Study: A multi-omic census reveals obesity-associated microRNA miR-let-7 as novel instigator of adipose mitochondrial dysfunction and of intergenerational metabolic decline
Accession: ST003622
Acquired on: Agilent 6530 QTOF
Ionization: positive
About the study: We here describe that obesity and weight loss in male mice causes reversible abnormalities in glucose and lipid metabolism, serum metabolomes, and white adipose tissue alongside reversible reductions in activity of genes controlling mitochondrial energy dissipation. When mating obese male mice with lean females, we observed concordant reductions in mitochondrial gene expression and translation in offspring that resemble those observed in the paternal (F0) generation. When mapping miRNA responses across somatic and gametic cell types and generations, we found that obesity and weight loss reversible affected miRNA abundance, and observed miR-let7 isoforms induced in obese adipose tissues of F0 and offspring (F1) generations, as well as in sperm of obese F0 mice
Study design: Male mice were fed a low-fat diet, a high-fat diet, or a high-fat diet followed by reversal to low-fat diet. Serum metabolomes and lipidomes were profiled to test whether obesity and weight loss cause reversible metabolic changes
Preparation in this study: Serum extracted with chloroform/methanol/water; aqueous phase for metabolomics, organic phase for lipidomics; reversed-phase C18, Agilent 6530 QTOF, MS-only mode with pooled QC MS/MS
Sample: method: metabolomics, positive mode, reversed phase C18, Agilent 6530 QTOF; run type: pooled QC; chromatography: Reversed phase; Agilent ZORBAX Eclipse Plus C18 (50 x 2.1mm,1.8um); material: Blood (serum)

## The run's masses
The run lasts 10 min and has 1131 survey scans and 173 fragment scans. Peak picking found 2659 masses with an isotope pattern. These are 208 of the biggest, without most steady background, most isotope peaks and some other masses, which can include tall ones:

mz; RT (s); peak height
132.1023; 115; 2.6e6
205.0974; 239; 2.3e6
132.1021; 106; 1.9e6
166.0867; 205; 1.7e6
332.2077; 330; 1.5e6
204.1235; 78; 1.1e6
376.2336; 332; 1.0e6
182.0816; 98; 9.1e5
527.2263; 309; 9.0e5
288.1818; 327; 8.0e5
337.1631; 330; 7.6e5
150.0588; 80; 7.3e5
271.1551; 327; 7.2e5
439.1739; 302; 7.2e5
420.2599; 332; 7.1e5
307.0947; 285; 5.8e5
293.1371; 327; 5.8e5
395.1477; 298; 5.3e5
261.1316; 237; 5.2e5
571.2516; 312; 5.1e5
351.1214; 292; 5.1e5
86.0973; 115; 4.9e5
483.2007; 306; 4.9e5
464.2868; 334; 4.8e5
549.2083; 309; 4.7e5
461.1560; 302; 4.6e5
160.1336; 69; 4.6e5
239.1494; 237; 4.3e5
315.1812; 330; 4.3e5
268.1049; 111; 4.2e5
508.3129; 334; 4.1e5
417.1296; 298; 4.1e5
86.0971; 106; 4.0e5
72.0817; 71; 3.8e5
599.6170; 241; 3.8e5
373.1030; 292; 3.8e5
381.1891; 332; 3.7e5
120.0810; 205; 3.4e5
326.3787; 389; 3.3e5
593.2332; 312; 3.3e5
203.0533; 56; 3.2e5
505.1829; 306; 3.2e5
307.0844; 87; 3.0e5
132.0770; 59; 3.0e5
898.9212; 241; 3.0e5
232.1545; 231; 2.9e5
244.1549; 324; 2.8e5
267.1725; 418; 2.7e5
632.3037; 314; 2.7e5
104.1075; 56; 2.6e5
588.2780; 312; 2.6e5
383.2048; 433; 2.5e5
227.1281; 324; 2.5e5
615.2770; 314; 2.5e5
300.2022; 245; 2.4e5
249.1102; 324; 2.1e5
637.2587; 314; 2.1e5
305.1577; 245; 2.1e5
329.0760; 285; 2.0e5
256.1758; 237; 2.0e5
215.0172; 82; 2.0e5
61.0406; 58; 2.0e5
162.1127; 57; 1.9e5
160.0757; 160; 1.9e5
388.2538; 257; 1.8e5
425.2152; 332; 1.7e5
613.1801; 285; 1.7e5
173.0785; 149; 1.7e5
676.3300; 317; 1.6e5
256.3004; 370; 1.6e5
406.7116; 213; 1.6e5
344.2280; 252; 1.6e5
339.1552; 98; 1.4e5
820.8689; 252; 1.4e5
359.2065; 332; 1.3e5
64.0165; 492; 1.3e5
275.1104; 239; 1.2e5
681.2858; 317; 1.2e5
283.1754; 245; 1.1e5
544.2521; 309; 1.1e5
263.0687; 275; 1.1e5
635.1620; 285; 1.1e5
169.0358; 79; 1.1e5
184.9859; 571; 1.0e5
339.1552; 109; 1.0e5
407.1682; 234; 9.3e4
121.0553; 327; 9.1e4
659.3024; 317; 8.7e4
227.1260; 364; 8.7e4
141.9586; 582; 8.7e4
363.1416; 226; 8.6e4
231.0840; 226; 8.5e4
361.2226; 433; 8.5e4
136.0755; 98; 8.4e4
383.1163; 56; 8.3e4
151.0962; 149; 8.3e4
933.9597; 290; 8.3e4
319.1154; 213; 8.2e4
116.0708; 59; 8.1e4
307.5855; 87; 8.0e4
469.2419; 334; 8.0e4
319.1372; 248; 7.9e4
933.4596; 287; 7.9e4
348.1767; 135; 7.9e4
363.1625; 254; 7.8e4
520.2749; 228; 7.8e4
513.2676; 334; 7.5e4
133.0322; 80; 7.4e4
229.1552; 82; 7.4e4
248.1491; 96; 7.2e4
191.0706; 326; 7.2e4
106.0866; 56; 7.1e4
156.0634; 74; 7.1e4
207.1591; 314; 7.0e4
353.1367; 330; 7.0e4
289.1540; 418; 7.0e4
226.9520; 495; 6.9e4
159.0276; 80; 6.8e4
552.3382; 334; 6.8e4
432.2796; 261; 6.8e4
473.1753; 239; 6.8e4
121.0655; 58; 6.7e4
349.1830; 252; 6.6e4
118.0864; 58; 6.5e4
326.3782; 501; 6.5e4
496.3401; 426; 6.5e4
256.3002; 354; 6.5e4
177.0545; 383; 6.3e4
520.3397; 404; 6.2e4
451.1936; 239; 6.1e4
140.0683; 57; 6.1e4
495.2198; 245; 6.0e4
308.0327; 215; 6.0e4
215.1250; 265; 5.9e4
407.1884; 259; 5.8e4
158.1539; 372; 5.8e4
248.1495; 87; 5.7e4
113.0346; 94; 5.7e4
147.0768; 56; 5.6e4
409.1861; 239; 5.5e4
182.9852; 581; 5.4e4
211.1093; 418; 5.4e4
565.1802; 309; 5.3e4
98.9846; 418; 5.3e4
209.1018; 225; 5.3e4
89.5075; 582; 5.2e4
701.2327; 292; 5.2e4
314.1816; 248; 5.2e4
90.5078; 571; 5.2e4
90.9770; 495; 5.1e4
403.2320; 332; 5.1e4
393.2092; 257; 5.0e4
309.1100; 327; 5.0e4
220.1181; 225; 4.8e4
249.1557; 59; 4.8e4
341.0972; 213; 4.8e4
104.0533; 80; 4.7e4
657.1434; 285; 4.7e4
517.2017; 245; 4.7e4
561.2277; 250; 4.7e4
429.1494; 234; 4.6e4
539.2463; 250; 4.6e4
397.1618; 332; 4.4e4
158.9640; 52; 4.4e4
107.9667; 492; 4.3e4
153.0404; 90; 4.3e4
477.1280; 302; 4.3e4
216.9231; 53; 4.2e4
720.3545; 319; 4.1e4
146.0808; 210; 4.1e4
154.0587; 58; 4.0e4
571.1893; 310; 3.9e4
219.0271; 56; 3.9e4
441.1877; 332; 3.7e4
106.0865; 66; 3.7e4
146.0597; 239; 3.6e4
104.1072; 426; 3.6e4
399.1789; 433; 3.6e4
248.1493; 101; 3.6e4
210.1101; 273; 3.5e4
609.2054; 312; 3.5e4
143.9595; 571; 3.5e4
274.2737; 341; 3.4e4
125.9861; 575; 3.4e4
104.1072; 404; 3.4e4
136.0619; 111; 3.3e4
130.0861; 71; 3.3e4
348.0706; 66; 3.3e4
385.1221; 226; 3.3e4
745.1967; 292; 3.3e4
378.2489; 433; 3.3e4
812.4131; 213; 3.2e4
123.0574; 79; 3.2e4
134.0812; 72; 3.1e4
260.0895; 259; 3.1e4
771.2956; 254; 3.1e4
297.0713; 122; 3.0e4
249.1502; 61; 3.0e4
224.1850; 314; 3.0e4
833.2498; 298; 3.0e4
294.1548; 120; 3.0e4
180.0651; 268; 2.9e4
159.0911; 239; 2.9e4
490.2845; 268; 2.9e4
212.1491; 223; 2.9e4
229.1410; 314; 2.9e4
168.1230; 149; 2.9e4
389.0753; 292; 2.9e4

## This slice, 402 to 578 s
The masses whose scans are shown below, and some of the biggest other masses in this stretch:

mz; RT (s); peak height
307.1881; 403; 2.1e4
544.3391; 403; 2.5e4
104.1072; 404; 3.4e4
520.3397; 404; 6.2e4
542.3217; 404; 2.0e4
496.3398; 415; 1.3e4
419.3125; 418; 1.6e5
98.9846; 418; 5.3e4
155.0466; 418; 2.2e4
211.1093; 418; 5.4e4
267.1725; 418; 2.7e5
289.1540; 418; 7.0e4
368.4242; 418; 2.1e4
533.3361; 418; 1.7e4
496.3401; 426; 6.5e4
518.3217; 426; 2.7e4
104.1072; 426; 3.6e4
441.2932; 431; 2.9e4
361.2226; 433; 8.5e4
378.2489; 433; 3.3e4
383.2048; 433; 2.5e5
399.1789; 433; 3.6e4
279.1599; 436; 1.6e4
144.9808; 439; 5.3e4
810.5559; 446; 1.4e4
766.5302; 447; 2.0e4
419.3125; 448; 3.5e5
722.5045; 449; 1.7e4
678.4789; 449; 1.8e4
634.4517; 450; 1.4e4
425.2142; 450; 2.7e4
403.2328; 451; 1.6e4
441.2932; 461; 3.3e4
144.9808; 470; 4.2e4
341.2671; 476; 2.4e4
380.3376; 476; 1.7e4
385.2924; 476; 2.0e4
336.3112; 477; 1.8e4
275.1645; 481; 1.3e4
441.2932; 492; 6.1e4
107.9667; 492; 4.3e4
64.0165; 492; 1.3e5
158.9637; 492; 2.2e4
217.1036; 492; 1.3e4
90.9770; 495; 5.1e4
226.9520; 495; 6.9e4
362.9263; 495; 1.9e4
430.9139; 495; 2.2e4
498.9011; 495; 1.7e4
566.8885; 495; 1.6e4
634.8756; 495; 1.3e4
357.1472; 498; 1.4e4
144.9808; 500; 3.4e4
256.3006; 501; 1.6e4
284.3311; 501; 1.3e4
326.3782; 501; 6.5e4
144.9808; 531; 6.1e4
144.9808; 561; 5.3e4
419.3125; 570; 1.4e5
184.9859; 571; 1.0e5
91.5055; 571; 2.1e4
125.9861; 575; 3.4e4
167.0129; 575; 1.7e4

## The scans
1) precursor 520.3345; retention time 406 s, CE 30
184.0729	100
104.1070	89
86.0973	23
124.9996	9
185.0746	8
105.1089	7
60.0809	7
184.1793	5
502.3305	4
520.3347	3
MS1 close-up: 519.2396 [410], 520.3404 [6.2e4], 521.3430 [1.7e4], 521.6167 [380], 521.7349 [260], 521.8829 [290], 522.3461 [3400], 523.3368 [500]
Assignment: Level 3: LPC 18:2 | C26H50NO7P | [M+H]+.
Assigned peaks:
60.0809 C3H10N+
86.0973 C5H12N+
104.1070 C5H14NO+
124.9996 C2H6O4P+
184.0729 C5H15NO4P+
520.3347 precursor

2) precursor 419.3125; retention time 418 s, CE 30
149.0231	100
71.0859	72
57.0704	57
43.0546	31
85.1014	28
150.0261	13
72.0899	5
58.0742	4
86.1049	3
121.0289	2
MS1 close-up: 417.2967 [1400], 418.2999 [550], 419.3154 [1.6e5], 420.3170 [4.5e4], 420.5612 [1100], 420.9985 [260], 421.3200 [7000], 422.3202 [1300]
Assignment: Tentatively Diisononyl phthalate, CC(C)CCCCCCOC(=O)c1ccccc1C(=O)OCCCCCCC(C)C or a related isomer (C26H42O4, [M+H]+).
Assigned peaks:
43.0546 C3H7+
57.0704 C4H9+
71.0859 C5H11+
85.1014 C6H13+
149.0231 C8H5O3+

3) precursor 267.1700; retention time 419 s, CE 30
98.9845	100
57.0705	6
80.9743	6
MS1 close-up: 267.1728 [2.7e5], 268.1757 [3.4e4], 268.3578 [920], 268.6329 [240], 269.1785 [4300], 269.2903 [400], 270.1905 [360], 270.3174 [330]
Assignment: [M+H]+ of C12H27O4P; best candidate, uncertain: Tributyl phosphate, CCCCOP(=O)(OCCCC)OCCCC. Class: Organic phosphoric acids and derivatives.
Chance of each structure for C12H27O4P [M+H]+:
51% Tributyl phosphate, CCCCOP(=O)(OCCCC)OCCCC
6% Triisobutyl phosphate, CC(C)COP(=O)(OCC(C)C)OCC(C)C
43% other
Assigned peaks:
57.0705 C4H9+
80.9743 H2O3P+
98.9845 H4O4P+

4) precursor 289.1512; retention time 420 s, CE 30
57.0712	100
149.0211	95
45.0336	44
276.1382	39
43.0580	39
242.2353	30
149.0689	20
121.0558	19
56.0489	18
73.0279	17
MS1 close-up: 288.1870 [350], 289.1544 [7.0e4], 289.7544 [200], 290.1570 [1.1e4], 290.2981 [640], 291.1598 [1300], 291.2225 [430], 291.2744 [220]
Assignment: Comes out with scan 3, and the two masses fit one molecule, C12H27O4P, as [M+H]+ there and [M+Na]+ here. That would make the ion C12H27NaO4P+.

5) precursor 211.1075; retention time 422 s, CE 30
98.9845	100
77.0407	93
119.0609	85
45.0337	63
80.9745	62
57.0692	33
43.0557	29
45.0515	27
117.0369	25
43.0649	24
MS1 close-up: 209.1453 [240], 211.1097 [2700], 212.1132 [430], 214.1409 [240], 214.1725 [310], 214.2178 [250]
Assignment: Low-mass fragments fit 57.0692 C4H9+, 45.0337 C2H5O+, 43.0557 C3H7+. Formula: undetermined. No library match.

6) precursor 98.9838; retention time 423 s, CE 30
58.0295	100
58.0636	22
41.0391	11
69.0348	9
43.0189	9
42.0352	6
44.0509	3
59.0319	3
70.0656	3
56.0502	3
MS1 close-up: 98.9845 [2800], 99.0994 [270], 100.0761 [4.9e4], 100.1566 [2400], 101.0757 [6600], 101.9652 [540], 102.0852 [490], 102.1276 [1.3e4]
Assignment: Elutes with scan 3, whose fragments include this mass, so it may be a piece broken off in the ion source. From this scan alone: Ion formula probably H4O4P+. Possibly formed in the source. Much of the strong signal is not assigned to this ion.

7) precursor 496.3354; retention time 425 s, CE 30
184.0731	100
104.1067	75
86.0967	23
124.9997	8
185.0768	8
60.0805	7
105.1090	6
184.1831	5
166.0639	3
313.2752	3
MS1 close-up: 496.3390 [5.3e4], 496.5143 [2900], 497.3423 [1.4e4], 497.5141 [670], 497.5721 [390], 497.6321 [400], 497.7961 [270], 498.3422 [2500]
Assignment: Lipid: LPC 16:0 (C24H50NO7P, [M+H]+).
Assigned peaks:
60.0805 C3H10N+
86.0967 C5H12N+
104.1067 C5H14NO+
124.9997 C2H6O4P+
184.0731 C5H15NO4P+

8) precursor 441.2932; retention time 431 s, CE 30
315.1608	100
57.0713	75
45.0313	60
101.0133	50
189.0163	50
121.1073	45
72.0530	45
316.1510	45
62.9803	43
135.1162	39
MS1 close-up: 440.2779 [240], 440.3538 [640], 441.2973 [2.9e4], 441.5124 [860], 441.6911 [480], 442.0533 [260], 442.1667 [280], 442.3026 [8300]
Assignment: Ion formula probably C26H42NaO4+. This ion alone may not settle the call. Much of the strong signal is not assigned to this ion.

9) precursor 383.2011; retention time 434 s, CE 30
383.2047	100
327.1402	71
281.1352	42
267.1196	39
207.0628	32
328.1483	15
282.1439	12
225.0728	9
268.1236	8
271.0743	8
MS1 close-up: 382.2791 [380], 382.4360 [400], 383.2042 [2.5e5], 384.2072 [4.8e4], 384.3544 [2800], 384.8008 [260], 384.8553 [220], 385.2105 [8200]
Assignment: Tentatively Tributyl citrate, CCCCOC(=O)CC(O)(CC(=O)OCCCC)C(=O)OCCCC or a related isomer (C18H32O7, [M+Na]+).
Chance of each structure for C18H32O7 [M+Na]+:
44% Tributyl citrate, CCCCOC(=O)CC(O)(CC(=O)OCCCC)C(=O)OCCCC
20% tris(2-methylpropyl) 2-hydroxypropane-1,2,3-tricarboxylate, CC(C)COC(=O)CC(O)(CC(=O)OCC(C)C)C(=O)OCC(C)C
4% CCCCOC(=O)CC(O)(C(=O)O)C(CCCC)C(=O)OCCCC
4% tributan-2-yl 2-hydroxypropane-1,2,3-tricarboxylate, CCC(C)OC(=O)CC(O)(CC(=O)OC(C)CC)C(=O)OC(C)CC
28% other
Assigned peaks:
207.0628 C9H12NaO4+
225.0728 C9H14NaO5+
267.1196 C12H20NaO5+
281.1352 C13H22NaO5+
327.1402 C14H24NaO7+ (C4H8 lost)
383.2047 precursor

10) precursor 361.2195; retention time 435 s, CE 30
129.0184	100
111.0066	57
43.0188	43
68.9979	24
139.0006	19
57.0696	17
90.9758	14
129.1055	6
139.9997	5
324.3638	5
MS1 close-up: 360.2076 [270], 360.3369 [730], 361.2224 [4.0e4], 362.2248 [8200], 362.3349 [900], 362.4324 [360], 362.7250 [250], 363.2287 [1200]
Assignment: Comes out with scan 9, and the two masses fit one molecule, C18H32O7, as [M+Na]+ there and [M+H]+ here. That would make the ion C18H33O7+.
Chance of each structure for C18H32O7 [M+H]+:
25% Tributyl citrate, CCCCOC(=O)CC(O)(CC(=O)OCCCC)C(=O)OCCCC
5% tris(2-methylpropyl) 2-hydroxypropane-1,2,3-tricarboxylate, CC(C)COC(=O)CC(O)(CC(=O)OCC(C)C)C(=O)OCC(C)C
3% 5-hexoxy-3-hexoxycarbonyl-3-hydroxy-5-oxopentanoic acid, CCCCCCOC(=O)CC(O)(CC(=O)O)C(=O)OCCCCCC
67% other
Assigned peaks:
43.0188 C2H3O+
57.0696 C4H9+
68.9979 C3HO2+
111.0066 C5H3O3+
129.0184 C5H5O4+

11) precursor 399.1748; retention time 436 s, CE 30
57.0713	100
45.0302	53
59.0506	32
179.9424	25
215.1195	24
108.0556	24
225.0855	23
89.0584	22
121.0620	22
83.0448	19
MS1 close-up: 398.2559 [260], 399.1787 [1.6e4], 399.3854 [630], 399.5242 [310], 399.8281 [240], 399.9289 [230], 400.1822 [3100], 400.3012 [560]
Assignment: Comes out with scan 9, and together they fit one molecule, C18H32O7, as [M+Na]+ there and [M+K]+ here. That would make the ion C18H32KO7+.

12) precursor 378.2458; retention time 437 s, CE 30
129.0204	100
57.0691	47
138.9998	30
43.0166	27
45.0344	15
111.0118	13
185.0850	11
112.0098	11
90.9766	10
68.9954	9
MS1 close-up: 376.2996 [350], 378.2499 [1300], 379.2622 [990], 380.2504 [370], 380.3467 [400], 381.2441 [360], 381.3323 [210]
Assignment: Elutes with scan 9, and the two masses fit one molecule, C18H32O7, as [M+Na]+ there and [M+NH4]+ here. So this ion is probably C18H36NO7+.
Assigned peaks:
43.0166 C2H3O+
45.0344 C2H5O+
57.0691 C4H9+

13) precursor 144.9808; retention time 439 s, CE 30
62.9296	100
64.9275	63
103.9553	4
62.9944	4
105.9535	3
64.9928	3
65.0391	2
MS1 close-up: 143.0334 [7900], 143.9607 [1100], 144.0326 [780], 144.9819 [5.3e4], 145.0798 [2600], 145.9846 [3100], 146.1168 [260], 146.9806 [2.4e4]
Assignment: Reads as inorganic or metal-containing ion.

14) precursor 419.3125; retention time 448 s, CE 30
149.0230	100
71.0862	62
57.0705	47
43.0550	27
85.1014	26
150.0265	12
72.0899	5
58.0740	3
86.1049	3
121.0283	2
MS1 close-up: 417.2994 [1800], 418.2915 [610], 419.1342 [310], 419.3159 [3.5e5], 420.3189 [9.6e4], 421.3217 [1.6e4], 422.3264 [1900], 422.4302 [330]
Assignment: [M+H]+ of Bis(3,5,5-trimethylhexyl) phthalate (C26H42O4); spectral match. CC(CCOC(=O)c1ccccc1C(=O)OCCC(C)CC(C)(C)C)CC(C)(C)C The isomer Diisononyl phthalate (CC(C)CCCCCCOC(=O)c1ccccc1C(=O)OCCCCCCC(C)C) fits about as well.
Assigned peaks:
43.0550 C3H7+
57.0705 C4H9+
71.0862 C5H11+
85.1014 C6H13+
121.0283 C7H5O2+
149.0230 C8H5O3+

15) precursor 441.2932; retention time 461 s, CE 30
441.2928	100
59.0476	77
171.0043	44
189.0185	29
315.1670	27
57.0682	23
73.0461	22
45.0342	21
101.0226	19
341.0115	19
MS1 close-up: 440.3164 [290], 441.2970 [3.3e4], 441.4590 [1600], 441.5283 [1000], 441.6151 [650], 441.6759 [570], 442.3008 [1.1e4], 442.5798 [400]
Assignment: Low-mass fragments fit 45.0342 C2H5O+. Formula: undetermined. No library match.

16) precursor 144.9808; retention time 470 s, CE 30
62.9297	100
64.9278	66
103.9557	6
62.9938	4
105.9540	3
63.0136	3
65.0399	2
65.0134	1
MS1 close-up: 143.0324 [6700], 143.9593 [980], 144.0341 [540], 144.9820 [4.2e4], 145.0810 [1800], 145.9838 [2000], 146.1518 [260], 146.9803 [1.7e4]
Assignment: Reads as inorganic or metal-containing ion.

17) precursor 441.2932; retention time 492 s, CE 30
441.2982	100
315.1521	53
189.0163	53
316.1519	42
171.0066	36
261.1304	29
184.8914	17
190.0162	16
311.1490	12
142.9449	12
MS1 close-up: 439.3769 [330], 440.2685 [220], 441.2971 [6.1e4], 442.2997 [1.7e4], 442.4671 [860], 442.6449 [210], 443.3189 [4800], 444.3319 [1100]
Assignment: The ion is C26H42NaO4+. This ion alone may not settle the call.

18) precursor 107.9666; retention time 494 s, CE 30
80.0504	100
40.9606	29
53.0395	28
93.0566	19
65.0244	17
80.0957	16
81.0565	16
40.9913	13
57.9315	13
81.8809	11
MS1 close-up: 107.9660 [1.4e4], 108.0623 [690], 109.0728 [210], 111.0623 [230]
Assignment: Formula: undetermined. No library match.

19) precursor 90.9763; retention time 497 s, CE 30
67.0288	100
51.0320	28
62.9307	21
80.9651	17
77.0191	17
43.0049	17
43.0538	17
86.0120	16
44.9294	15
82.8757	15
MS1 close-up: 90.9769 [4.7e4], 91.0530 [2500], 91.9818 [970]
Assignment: Formula: undetermined. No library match.

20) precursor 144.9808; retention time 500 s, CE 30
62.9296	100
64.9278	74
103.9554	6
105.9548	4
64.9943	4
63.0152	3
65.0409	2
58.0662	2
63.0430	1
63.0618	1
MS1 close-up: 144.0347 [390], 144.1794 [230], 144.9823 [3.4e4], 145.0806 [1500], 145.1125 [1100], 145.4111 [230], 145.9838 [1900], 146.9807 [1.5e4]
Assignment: Reads as inorganic or metal-containing ion.

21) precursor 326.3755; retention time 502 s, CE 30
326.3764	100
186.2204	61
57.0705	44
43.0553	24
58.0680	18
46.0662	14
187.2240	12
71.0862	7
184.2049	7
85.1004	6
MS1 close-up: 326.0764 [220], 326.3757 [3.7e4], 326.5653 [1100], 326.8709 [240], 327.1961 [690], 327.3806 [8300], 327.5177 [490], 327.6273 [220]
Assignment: Likely Didecyl-dimethylammonium, CCCCCCCCCC[N+](C)(C)CCCCCCCCCC or a close isomer (C22H48N, [M]+).
Chance of each structure for C22H48N [M]+:
46% Didecyl-dimethylammonium, CCCCCCCCCC[N+](C)(C)CCCCCCCCCC
54% other
Assigned peaks:
43.0553 C3H7+
46.0662 C2H8N+
57.0705 C4H9+
71.0862 C5H11+
85.1004 C6H13+
184.2049 C12H26N+
186.2204 C12H28N+
326.3764 precursor

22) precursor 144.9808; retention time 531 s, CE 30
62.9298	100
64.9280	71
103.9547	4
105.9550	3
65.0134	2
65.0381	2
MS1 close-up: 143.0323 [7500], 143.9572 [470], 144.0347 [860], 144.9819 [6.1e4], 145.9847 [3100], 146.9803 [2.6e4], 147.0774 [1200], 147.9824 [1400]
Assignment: Reads as inorganic or metal-containing ion.

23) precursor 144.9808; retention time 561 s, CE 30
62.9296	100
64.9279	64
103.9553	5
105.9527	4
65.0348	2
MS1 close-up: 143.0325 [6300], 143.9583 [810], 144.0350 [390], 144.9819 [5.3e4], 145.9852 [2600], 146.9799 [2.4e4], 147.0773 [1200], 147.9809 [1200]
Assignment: Reads as inorganic or metal-containing ion.

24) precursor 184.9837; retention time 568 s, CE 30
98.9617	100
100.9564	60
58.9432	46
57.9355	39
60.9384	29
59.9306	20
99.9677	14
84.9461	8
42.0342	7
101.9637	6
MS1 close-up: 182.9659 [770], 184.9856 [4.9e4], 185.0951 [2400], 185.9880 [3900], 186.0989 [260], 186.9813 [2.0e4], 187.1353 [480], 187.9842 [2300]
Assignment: Reads as inorganic or metal-containing ion.

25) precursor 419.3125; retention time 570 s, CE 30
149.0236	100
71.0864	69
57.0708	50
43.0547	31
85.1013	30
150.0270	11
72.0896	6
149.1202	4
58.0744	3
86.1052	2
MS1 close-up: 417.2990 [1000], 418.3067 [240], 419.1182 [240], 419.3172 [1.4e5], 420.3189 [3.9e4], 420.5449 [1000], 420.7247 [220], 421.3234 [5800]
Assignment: C26H43O4+; most likely C26H42O4 as [M+H]+. No structure assigned. Class: Benzene and substituted derivatives.
Assigned peaks:
43.0547 C3H7+
57.0708 C4H9+
71.0864 C5H11+
85.1013 C6H13+
149.0236 C8H5O3+

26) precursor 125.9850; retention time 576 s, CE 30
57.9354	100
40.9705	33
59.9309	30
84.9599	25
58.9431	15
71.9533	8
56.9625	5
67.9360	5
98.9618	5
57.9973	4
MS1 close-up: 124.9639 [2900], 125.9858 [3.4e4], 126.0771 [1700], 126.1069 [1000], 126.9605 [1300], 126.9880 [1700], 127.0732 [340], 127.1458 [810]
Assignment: Reads as inorganic or metal-containing ion.

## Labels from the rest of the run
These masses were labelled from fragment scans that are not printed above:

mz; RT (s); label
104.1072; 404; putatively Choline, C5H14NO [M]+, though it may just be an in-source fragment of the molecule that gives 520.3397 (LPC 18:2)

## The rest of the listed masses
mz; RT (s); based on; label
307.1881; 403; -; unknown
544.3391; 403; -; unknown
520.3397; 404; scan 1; LPC 18:2, C26H50NO7P [M+H]+
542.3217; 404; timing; probably [M+Na]+ of the molecule that gives 520.3397 (LPC 18:2)
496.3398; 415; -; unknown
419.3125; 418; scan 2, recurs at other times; tentatively Diisononyl phthalate or an isomer, C26H42O4 [M+H]+, usually a lab contaminant (perhaps background, or a peak's tail)
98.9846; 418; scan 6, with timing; H4O4P+, probably an in-source fragment of the molecule that gives 267.1725 (tentatively Tributyl phosphate), usually a lab contaminant
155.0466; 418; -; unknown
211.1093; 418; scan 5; unknown
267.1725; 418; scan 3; tentatively Tributyl phosphate, C12H27O4P [M+H]+, usually a lab contaminant
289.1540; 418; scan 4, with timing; probably [M+Na]+ of the molecule that gives 267.1725 (tentatively Tributyl phosphate), usually a lab contaminant
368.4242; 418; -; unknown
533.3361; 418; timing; probably [2M+H]+ of the molecule that gives 267.1725 (tentatively Tributyl phosphate), usually a lab contaminant
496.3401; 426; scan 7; LPC 16:0, C24H50NO7P [M+H]+
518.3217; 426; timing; probably [M+Na]+ of the molecule that gives 496.3401 (LPC 16:0)
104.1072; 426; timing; probably an in-source fragment of the molecule that gives 496.3401 (LPC 16:0)
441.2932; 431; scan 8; tentatively C26H42NaO4+ (the spectrum may be mixed)
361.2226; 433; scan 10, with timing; probably [M+H]+ of the molecule that gives 383.2048 (tentatively Tributyl citrate or an isomer), usually a lab contaminant
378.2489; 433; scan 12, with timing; probably [M+NH4]+ of the molecule that gives 383.2048 (tentatively Tributyl citrate or an isomer), usually a lab contaminant
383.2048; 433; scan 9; tentatively Tributyl citrate or an isomer, C18H32O7 [M+Na]+, usually a lab contaminant
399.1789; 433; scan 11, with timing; probably [M+K]+ of the molecule that gives 383.2048 (tentatively Tributyl citrate or an isomer), usually a lab contaminant
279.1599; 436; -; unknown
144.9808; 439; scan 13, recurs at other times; probably an inorganic or metal-containing ion (perhaps background, or a peak's tail)
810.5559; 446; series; likely a PEG-type polymer or detergent, in a series with steps of C2H4O
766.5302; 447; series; likely a PEG-type polymer or detergent, in a series with steps of C2H4O
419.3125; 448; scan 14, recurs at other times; putatively Bis(3,5,5-trimethylhexyl) phthalate or an isomer, C26H42O4 [M+H]+, usually a lab contaminant (perhaps background, or a peak's tail)
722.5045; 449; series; likely a PEG-type polymer or detergent, in a series with steps of C2H4O
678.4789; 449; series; likely a PEG-type polymer or detergent, in a series with steps of C2H4O
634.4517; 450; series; likely a PEG-type polymer or detergent, in a series with steps of C2H4O
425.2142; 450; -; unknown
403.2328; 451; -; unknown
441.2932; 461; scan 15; unknown
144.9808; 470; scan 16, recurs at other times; probably an inorganic or metal-containing ion (perhaps background, or a peak's tail)
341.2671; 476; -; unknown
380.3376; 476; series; likely a PEG-type polymer or detergent, in a series with steps of C2H4O
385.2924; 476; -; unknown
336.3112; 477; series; likely a PEG-type polymer or detergent, in a series with steps of C2H4O
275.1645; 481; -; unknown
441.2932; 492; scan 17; probably C26H42NaO4+
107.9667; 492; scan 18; unknown
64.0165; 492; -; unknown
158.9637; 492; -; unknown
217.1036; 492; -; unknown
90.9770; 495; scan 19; unknown
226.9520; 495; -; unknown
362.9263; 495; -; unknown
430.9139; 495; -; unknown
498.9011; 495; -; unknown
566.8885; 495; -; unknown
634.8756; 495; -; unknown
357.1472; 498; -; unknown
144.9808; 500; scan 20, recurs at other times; probably an inorganic or metal-containing ion (perhaps background, or a peak's tail)
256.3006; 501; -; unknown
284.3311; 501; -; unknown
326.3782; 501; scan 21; likely Didecyl-dimethylammonium or an isomer, C22H48N [M]+, usually a lab contaminant
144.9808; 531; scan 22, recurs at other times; probably an inorganic or metal-containing ion (perhaps background, or a peak's tail)
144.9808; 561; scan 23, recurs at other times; probably an inorganic or metal-containing ion (perhaps background, or a peak's tail)
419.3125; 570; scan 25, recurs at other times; probably C26H42O4 [M+H]+ (perhaps background, or a peak's tail)
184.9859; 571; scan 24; probably an inorganic or metal-containing ion
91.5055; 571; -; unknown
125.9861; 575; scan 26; probably an inorganic or metal-containing ion
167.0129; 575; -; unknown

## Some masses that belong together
- At 404 s, 2 masses probably come from one molecule, LPC 18:2 (C26H50NO7P): 520.3397 [M+H]+ and 542.3217 [M+Na]+.
- At 418 s, 4 masses probably come from one molecule, tentatively Tributyl phosphate (C12H27O4P), usually a lab contaminant: 267.1725 [M+H]+, 289.1540 [M+Na]+, 533.3361 [2M+H]+ and 98.9846 fragment.
- At 426 s, 3 masses probably come from one molecule, LPC 16:0 (C24H50NO7P): 496.3401 [M+H]+, 518.3217 [M+Na]+ and 104.1072 fragment.
- At 433 s, 4 masses probably come from one molecule, tentatively Tributyl citrate or an isomer (C18H32O7), usually a lab contaminant: 383.2048 [M+Na]+, 361.2226 [M+H]+, 378.2489 [M+NH4]+ and 399.1789 [M+K]+.